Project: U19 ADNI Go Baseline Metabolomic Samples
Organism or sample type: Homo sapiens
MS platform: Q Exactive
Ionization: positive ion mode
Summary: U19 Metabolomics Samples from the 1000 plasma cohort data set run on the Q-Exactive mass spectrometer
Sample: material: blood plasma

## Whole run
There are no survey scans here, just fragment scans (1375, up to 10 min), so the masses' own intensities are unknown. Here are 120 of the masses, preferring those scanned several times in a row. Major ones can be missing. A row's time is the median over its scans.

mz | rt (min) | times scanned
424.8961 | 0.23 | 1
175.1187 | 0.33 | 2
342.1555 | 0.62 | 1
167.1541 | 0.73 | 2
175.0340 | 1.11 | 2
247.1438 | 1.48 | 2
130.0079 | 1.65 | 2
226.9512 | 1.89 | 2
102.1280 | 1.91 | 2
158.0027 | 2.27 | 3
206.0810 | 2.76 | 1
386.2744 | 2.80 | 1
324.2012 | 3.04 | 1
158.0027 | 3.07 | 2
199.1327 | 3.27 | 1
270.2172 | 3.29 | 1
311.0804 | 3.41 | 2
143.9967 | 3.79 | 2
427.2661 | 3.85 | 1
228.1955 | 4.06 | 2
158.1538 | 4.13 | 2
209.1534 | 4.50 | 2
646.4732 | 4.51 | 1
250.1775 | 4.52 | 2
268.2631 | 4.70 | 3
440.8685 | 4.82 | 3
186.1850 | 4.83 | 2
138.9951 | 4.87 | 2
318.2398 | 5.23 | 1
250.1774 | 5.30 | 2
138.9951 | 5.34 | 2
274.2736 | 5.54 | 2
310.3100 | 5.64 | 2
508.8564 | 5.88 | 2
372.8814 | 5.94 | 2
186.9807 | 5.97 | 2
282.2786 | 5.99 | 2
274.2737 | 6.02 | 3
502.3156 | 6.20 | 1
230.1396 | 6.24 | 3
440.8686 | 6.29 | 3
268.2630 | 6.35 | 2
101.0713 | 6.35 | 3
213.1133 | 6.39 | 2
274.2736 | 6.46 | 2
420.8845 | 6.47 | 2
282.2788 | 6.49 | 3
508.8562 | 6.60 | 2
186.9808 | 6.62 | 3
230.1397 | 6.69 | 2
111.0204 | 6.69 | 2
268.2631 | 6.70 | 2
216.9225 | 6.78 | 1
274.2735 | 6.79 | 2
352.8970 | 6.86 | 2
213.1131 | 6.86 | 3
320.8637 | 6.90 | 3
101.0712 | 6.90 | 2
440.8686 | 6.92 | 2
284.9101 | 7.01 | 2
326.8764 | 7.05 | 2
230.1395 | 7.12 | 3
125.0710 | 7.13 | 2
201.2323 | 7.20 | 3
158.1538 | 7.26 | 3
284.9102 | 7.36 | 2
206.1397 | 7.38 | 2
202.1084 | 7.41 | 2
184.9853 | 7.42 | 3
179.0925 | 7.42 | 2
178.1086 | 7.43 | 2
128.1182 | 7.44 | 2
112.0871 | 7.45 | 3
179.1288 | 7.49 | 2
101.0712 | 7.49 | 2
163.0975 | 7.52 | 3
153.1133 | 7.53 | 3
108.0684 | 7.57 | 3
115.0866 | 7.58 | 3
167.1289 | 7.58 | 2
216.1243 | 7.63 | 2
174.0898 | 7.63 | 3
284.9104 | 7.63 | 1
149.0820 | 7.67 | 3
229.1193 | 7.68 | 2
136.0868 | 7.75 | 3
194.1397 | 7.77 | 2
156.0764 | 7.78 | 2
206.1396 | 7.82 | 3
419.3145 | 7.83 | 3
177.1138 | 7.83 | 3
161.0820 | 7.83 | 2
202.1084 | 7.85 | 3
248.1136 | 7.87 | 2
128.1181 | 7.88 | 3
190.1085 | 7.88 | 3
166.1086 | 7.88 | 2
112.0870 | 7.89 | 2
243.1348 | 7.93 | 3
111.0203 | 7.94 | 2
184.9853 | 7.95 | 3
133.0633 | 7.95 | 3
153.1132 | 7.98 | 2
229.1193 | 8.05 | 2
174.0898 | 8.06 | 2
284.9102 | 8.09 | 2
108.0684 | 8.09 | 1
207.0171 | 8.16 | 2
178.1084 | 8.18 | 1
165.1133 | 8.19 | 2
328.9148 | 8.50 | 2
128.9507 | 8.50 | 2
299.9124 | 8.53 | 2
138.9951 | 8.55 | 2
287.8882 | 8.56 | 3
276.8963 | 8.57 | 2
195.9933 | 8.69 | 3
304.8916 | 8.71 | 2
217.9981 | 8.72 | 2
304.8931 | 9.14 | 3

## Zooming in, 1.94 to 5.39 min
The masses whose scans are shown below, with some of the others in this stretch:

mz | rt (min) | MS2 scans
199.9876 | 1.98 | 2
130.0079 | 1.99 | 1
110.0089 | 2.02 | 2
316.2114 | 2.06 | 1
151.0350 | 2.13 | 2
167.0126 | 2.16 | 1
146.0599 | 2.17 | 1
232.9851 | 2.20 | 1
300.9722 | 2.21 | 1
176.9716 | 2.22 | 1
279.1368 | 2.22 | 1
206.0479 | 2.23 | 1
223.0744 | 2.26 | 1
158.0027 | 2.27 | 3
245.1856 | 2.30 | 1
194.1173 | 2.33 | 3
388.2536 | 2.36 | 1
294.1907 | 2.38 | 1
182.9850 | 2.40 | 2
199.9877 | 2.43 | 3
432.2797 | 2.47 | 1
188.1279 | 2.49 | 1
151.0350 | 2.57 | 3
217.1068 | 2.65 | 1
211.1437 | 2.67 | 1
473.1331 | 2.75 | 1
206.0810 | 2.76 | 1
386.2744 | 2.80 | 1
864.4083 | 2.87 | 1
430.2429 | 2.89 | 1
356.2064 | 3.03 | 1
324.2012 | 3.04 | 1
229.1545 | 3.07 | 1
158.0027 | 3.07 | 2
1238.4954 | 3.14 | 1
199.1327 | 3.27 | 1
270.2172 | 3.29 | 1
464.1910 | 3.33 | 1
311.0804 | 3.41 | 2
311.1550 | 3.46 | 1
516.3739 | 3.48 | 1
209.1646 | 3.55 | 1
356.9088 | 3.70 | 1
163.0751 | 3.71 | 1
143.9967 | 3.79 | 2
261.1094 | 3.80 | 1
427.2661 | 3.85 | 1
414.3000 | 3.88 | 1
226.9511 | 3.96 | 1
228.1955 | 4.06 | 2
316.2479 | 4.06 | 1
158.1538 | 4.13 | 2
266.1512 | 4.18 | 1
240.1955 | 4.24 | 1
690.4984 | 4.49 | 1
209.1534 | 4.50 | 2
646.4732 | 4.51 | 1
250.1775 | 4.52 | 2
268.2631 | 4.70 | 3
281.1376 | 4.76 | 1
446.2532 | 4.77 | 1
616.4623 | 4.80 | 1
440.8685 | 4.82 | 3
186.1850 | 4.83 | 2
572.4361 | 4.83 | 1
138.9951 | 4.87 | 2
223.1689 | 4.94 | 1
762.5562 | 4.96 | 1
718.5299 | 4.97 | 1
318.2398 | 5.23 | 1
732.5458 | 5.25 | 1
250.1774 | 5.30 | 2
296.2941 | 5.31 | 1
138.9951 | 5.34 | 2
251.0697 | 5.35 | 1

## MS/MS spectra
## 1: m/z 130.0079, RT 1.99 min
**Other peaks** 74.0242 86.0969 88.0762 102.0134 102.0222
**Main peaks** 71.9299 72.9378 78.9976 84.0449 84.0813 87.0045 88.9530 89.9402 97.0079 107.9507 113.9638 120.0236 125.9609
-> No annotation.

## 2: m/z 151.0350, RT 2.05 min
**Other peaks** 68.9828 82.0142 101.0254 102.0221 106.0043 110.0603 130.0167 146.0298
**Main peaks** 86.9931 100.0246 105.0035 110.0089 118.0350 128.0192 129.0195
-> Likely magnesium adduct ion: MgC5H7N2O2+. Estimated probability 0.79.

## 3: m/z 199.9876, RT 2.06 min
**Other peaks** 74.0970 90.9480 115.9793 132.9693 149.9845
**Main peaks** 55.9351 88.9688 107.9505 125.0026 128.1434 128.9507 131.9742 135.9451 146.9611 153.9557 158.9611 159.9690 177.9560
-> Likely inorganic or metal-containing ion. Estimated probability 0.80.

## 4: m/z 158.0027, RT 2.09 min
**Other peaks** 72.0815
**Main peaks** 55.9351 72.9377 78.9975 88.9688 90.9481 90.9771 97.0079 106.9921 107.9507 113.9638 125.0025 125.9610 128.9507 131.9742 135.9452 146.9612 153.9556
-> Likely iron adduct ion: FeC5H10O2+. A better scan would help confirm this. Estimated probability 0.95.

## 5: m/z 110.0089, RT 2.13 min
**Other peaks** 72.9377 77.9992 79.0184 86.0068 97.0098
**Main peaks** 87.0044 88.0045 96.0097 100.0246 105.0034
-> Likely magnesium adduct ion: MgC3H4NO2+. Estimated probability 0.94.

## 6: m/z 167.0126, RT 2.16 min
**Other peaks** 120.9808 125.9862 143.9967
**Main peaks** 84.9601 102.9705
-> Likely inorganic or metal-containing ion. Estimated probability 0.80.

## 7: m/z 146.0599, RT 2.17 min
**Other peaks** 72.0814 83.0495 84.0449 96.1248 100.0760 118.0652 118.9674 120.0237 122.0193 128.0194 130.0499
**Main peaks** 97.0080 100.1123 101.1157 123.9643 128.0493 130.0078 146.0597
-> Tentative composition C9H8NO+.

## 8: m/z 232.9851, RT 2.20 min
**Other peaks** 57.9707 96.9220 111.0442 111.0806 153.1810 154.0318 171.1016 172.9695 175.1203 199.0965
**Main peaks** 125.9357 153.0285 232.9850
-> Precursor loses SO3 to 153.0285.

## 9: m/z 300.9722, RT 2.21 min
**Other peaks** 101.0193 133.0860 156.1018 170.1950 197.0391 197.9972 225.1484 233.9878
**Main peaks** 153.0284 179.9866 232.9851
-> Likely inorganic or metal-containing ion. Estimated probability 0.80.

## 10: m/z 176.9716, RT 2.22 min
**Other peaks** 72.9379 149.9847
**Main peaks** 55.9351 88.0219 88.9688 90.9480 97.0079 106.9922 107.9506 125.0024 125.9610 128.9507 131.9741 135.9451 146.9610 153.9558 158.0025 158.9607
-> Likely inorganic or metal-containing ion. Estimated probability 0.80.

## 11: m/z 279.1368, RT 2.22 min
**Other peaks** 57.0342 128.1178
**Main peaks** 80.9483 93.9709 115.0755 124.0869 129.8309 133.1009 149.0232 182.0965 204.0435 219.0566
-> Formula candidates: C11H23N2O4S+, score 0.37. Low-mass fragments fit 133.1009 C10H13+, 124.0869 C6H10N3+, 115.0755 C6H11O2+.

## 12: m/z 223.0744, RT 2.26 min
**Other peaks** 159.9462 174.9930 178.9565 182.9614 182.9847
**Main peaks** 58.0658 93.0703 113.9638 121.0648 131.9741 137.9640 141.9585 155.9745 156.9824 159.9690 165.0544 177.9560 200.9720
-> Low-mass fragments fit 121.0648 C8H9O+, 93.0703 C7H9+.

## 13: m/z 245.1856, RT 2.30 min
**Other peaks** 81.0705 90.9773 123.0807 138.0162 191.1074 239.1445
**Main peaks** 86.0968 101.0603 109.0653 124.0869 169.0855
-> Tentative composition C12H25N2O3+.

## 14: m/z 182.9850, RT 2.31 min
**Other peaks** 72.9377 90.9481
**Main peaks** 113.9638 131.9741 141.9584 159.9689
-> Likely inorganic or metal-containing ion. Estimated probability 0.80.

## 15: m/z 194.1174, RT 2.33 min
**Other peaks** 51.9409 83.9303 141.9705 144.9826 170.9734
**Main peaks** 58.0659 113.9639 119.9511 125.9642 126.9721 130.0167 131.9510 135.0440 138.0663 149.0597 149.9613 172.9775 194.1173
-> The ion is C11H16NO2+. A better scan would help confirm this.

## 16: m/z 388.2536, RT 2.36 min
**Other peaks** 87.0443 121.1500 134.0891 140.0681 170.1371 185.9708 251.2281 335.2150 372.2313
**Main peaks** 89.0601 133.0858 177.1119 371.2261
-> Likely Octaethylene glycol, OCCOCCOCCOCCOCCOCCOCCOCCO (C16H34O9, [M+NH4]+). Estimated probability 0.89.
Peak assignments: m/z 89.0601 C4H9O2+ (piece *CCOCCO) | m/z 133.0858 C6H13O3+ (piece *CCOCCOCCO) | m/z 177.1119 C8H17O4+ (piece *CCOCCOCCOCCO)
Chance of each structure for C16H34O9 [M+NH4]+: 89% Octaethylene glycol, OCCOCCOCCOCCOCCOCCOCCOCCO | 11% none of these

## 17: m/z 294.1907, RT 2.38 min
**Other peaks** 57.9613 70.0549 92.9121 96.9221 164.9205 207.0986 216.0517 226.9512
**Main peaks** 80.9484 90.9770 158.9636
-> Likely inorganic or metal-containing ion. Estimated probability 0.80.

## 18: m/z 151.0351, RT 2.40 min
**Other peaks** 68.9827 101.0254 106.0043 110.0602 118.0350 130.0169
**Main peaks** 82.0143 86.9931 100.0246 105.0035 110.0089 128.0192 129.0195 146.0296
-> Likely magnesium adduct ion: MgC5H7N2O2+. Estimated probability 0.79.

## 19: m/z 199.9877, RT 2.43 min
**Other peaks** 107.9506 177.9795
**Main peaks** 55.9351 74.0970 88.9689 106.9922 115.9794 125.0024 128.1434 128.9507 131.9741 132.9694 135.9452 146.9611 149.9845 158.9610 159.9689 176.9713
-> Likely inorganic or metal-containing ion. Estimated probability 0.80.

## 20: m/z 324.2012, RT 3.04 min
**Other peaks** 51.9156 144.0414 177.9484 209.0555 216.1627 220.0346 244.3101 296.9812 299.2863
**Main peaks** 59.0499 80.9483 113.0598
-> C14H30NO7+; most likely C14H26O7 as [M+NH4]+. No structure assigned. A better scan would help confirm this. Estimated probability 0.91.
Peak assignments: m/z 59.0499 C3H7O+ | m/z 113.0598 C6H9O2+

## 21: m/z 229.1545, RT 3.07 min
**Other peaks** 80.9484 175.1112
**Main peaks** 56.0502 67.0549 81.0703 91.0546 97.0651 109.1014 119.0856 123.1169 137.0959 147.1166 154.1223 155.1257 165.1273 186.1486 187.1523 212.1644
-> Tentative composition C11H21N2O3+. A better scan would help confirm this. Estimated probability 0.89.
Peak assignments: m/z 56.0502 C3H6N+ | m/z 67.0549 C5H7+ | m/z 81.0703 C6H9+ | m/z 91.0546 C7H7+ | m/z 97.0651 C6H9O+ | m/z 109.1014 C8H13+ | m/z 119.0856 C9H11+ | m/z 123.1169 C9H15+ | m/z 137.0959 C9H13O+ (C2H8N2O2 lost) | m/z 154.1223 C9H16NO+ (C2H5NO2 lost) | m/z 186.1486 C10H20NO2+ (HNCO lost)
Chance of each structure for C11H20N2O3 [M+H]+: 24% Desthiobiotin methyl ester, COC(=O)CCCCCC1NC(=O)NC1C | 76% none of these

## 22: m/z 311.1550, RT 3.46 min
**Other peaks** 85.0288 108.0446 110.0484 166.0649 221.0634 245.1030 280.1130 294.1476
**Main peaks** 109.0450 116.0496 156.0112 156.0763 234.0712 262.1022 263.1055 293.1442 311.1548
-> Likely N-desmethyl-citalopram, CNCCCC1(c2ccc(F)cc2)OCc2cc(C#N)ccc21 (C19H19FN2O, [M+H]+). Estimated probability 0.84.
Peak assignments: m/z 108.0446 C6H6NO+ | m/z 109.0450 C7H6F+ fluorobenzyl | m/z 116.0496 C8H6N+ | m/z 166.0649 C12H8N+ | m/z 234.0712 C16H9FN+ | m/z 262.1022 C18H13FN+ | m/z 280.1130 C18H15FNO+ (CH5N lost) | m/z 293.1442 C19H18FN2+ (H2O lost) | m/z 311.1548 precursor
Chance of each structure for C19H19FN2O [M+H]+: 84% N-desmethyl-citalopram, CNCCCC1(c2ccc(F)cc2)OCc2cc(C#N)ccc21 | 10% [C-]#[N+]c1ccc2c(c1)COC2(CCCNC)c1ccc(F)cc1 | 6% none of these

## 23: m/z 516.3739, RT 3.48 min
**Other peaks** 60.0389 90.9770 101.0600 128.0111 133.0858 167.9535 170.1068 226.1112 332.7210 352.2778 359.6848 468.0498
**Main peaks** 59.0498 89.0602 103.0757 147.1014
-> Tentative composition C24H54NO10+. This spectrum alone may not be enough to confirm it. Estimated probability 0.65.
Peak assignments: m/z 59.0498 C3H7O+ | m/z 89.0602 C4H9O2+ | m/z 101.0600 C5H9O2+ | m/z 103.0757 C5H11O2+ | m/z 133.0858 C6H13O3+ | m/z 147.1014 C7H15O3+

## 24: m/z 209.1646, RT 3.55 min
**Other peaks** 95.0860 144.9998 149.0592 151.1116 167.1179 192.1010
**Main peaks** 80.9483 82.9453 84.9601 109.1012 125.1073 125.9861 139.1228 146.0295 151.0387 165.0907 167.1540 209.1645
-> The ion is C12H21N2O+. This ion alone may not settle the call.

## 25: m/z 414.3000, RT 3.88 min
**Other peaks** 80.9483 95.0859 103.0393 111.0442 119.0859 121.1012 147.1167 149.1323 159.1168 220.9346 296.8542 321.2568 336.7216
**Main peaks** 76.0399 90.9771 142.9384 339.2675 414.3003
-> The ion is C26H40NO3+. Much of the strong signal is not assigned to this ion.

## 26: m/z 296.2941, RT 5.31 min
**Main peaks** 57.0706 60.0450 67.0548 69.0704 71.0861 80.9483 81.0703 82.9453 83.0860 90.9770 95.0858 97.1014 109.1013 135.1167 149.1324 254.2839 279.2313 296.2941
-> The ion is C19H38NO+. Estimated probability 0.99.
Peak assignments: m/z 57.0706 C4H9+ | m/z 60.0450 C2H6NO+ | m/z 67.0548 C5H7+ | m/z 69.0704 C5H9+ | m/z 71.0861 C5H11+ | m/z 81.0703 C6H9+ | m/z 83.0860 C6H11+ | m/z 95.0858 C7H11+ | m/z 97.1014 C7H13+ | m/z 109.1013 C8H13+ | m/z 135.1167 C10H15+ | m/z 149.1324 C11H17+ | m/z 254.2839 C17H36N+ (C2H2O lost) | m/z 296.2941 precursor

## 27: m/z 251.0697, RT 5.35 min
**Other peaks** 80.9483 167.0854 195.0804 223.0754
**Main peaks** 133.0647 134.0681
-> C16H11O3+; most likely C16H10O3 as [M+H]+. No structure assigned.

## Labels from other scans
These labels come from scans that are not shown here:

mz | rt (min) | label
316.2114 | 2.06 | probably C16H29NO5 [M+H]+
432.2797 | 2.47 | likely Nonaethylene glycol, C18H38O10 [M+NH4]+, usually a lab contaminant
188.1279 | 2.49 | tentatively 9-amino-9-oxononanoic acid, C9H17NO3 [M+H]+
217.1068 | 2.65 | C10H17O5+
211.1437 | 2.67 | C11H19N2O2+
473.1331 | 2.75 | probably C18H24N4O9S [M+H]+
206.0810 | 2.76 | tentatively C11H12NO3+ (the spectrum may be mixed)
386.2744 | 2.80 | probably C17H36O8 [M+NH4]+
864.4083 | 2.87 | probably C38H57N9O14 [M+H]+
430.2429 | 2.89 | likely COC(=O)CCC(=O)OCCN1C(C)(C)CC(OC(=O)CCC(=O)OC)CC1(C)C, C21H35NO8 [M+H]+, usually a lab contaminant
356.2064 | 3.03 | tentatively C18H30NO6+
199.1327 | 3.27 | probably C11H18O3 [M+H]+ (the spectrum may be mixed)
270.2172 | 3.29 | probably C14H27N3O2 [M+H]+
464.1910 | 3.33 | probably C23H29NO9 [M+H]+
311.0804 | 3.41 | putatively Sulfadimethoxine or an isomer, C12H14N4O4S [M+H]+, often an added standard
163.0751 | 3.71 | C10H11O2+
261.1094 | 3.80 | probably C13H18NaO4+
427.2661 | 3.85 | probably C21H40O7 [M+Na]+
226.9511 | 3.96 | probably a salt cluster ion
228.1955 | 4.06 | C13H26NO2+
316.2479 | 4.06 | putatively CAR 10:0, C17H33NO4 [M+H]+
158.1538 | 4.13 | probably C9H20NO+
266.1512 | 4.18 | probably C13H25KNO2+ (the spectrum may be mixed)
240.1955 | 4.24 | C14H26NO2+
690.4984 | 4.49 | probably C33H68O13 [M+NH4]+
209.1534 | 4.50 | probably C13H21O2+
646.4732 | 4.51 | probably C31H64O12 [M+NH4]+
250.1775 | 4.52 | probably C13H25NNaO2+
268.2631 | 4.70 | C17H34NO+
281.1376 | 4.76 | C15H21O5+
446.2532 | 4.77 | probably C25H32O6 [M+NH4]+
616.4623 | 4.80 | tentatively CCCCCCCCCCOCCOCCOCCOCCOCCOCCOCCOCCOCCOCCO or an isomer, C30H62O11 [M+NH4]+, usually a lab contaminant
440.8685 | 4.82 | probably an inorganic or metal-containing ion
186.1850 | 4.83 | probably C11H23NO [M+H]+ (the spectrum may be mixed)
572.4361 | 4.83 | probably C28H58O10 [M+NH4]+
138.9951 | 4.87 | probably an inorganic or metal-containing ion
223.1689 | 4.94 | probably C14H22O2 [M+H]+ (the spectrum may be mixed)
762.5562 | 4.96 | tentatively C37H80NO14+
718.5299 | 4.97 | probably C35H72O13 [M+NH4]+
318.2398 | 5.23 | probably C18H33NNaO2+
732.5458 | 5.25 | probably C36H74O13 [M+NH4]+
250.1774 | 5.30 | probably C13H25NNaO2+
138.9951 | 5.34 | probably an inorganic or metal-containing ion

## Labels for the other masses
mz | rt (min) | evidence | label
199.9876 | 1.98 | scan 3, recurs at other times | probably an inorganic or metal-containing ion (perhaps background, or a peak's tail)
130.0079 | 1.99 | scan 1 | not assigned
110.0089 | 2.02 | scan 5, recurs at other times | probably a magnesium adduct ion (perhaps background, or a peak's tail)
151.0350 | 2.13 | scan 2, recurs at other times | probably a magnesium adduct ion (perhaps background, or a peak's tail)
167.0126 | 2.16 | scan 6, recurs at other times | probably an inorganic or metal-containing ion (perhaps background, or a peak's tail)
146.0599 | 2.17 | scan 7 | tentatively C9H8NO+
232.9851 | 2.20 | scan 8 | not assigned
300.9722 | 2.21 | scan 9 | probably an inorganic or metal-containing ion
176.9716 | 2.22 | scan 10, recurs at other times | probably an inorganic or metal-containing ion (perhaps background, or a peak's tail)
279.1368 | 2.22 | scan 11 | not assigned
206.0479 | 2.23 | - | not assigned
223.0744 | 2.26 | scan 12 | not assigned
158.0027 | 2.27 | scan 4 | probably an iron adduct ion
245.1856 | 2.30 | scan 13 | tentatively C12H25N2O3+
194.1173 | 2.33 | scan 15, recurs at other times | probably C11H16NO2+ (perhaps background, or a peak's tail)
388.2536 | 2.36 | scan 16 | likely Octaethylene glycol, C16H34O9 [M+NH4]+, usually a lab contaminant
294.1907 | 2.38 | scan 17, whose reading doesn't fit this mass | not assigned
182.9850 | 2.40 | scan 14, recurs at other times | probably an inorganic or metal-containing ion (perhaps background, or a peak's tail)
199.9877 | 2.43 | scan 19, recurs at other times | probably an inorganic or metal-containing ion (perhaps background, or a peak's tail)
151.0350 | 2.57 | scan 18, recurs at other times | probably a magnesium adduct ion (perhaps background, or a peak's tail)
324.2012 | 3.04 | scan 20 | probably C14H26O7 [M+NH4]+
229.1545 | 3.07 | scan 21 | tentatively C11H21N2O3+
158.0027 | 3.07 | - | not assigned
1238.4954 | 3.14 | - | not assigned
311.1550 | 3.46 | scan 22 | likely N-desmethyl-citalopram, C19H19FN2O [M+H]+
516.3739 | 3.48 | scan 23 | tentatively C24H54NO10+
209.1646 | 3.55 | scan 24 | probably C12H21N2O+
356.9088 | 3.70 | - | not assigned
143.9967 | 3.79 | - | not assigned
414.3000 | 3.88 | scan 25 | probably C26H40NO3+ (the spectrum may be mixed)
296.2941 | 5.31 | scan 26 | C19H38NO+
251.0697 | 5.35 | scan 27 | probably C16H10O3 [M+H]+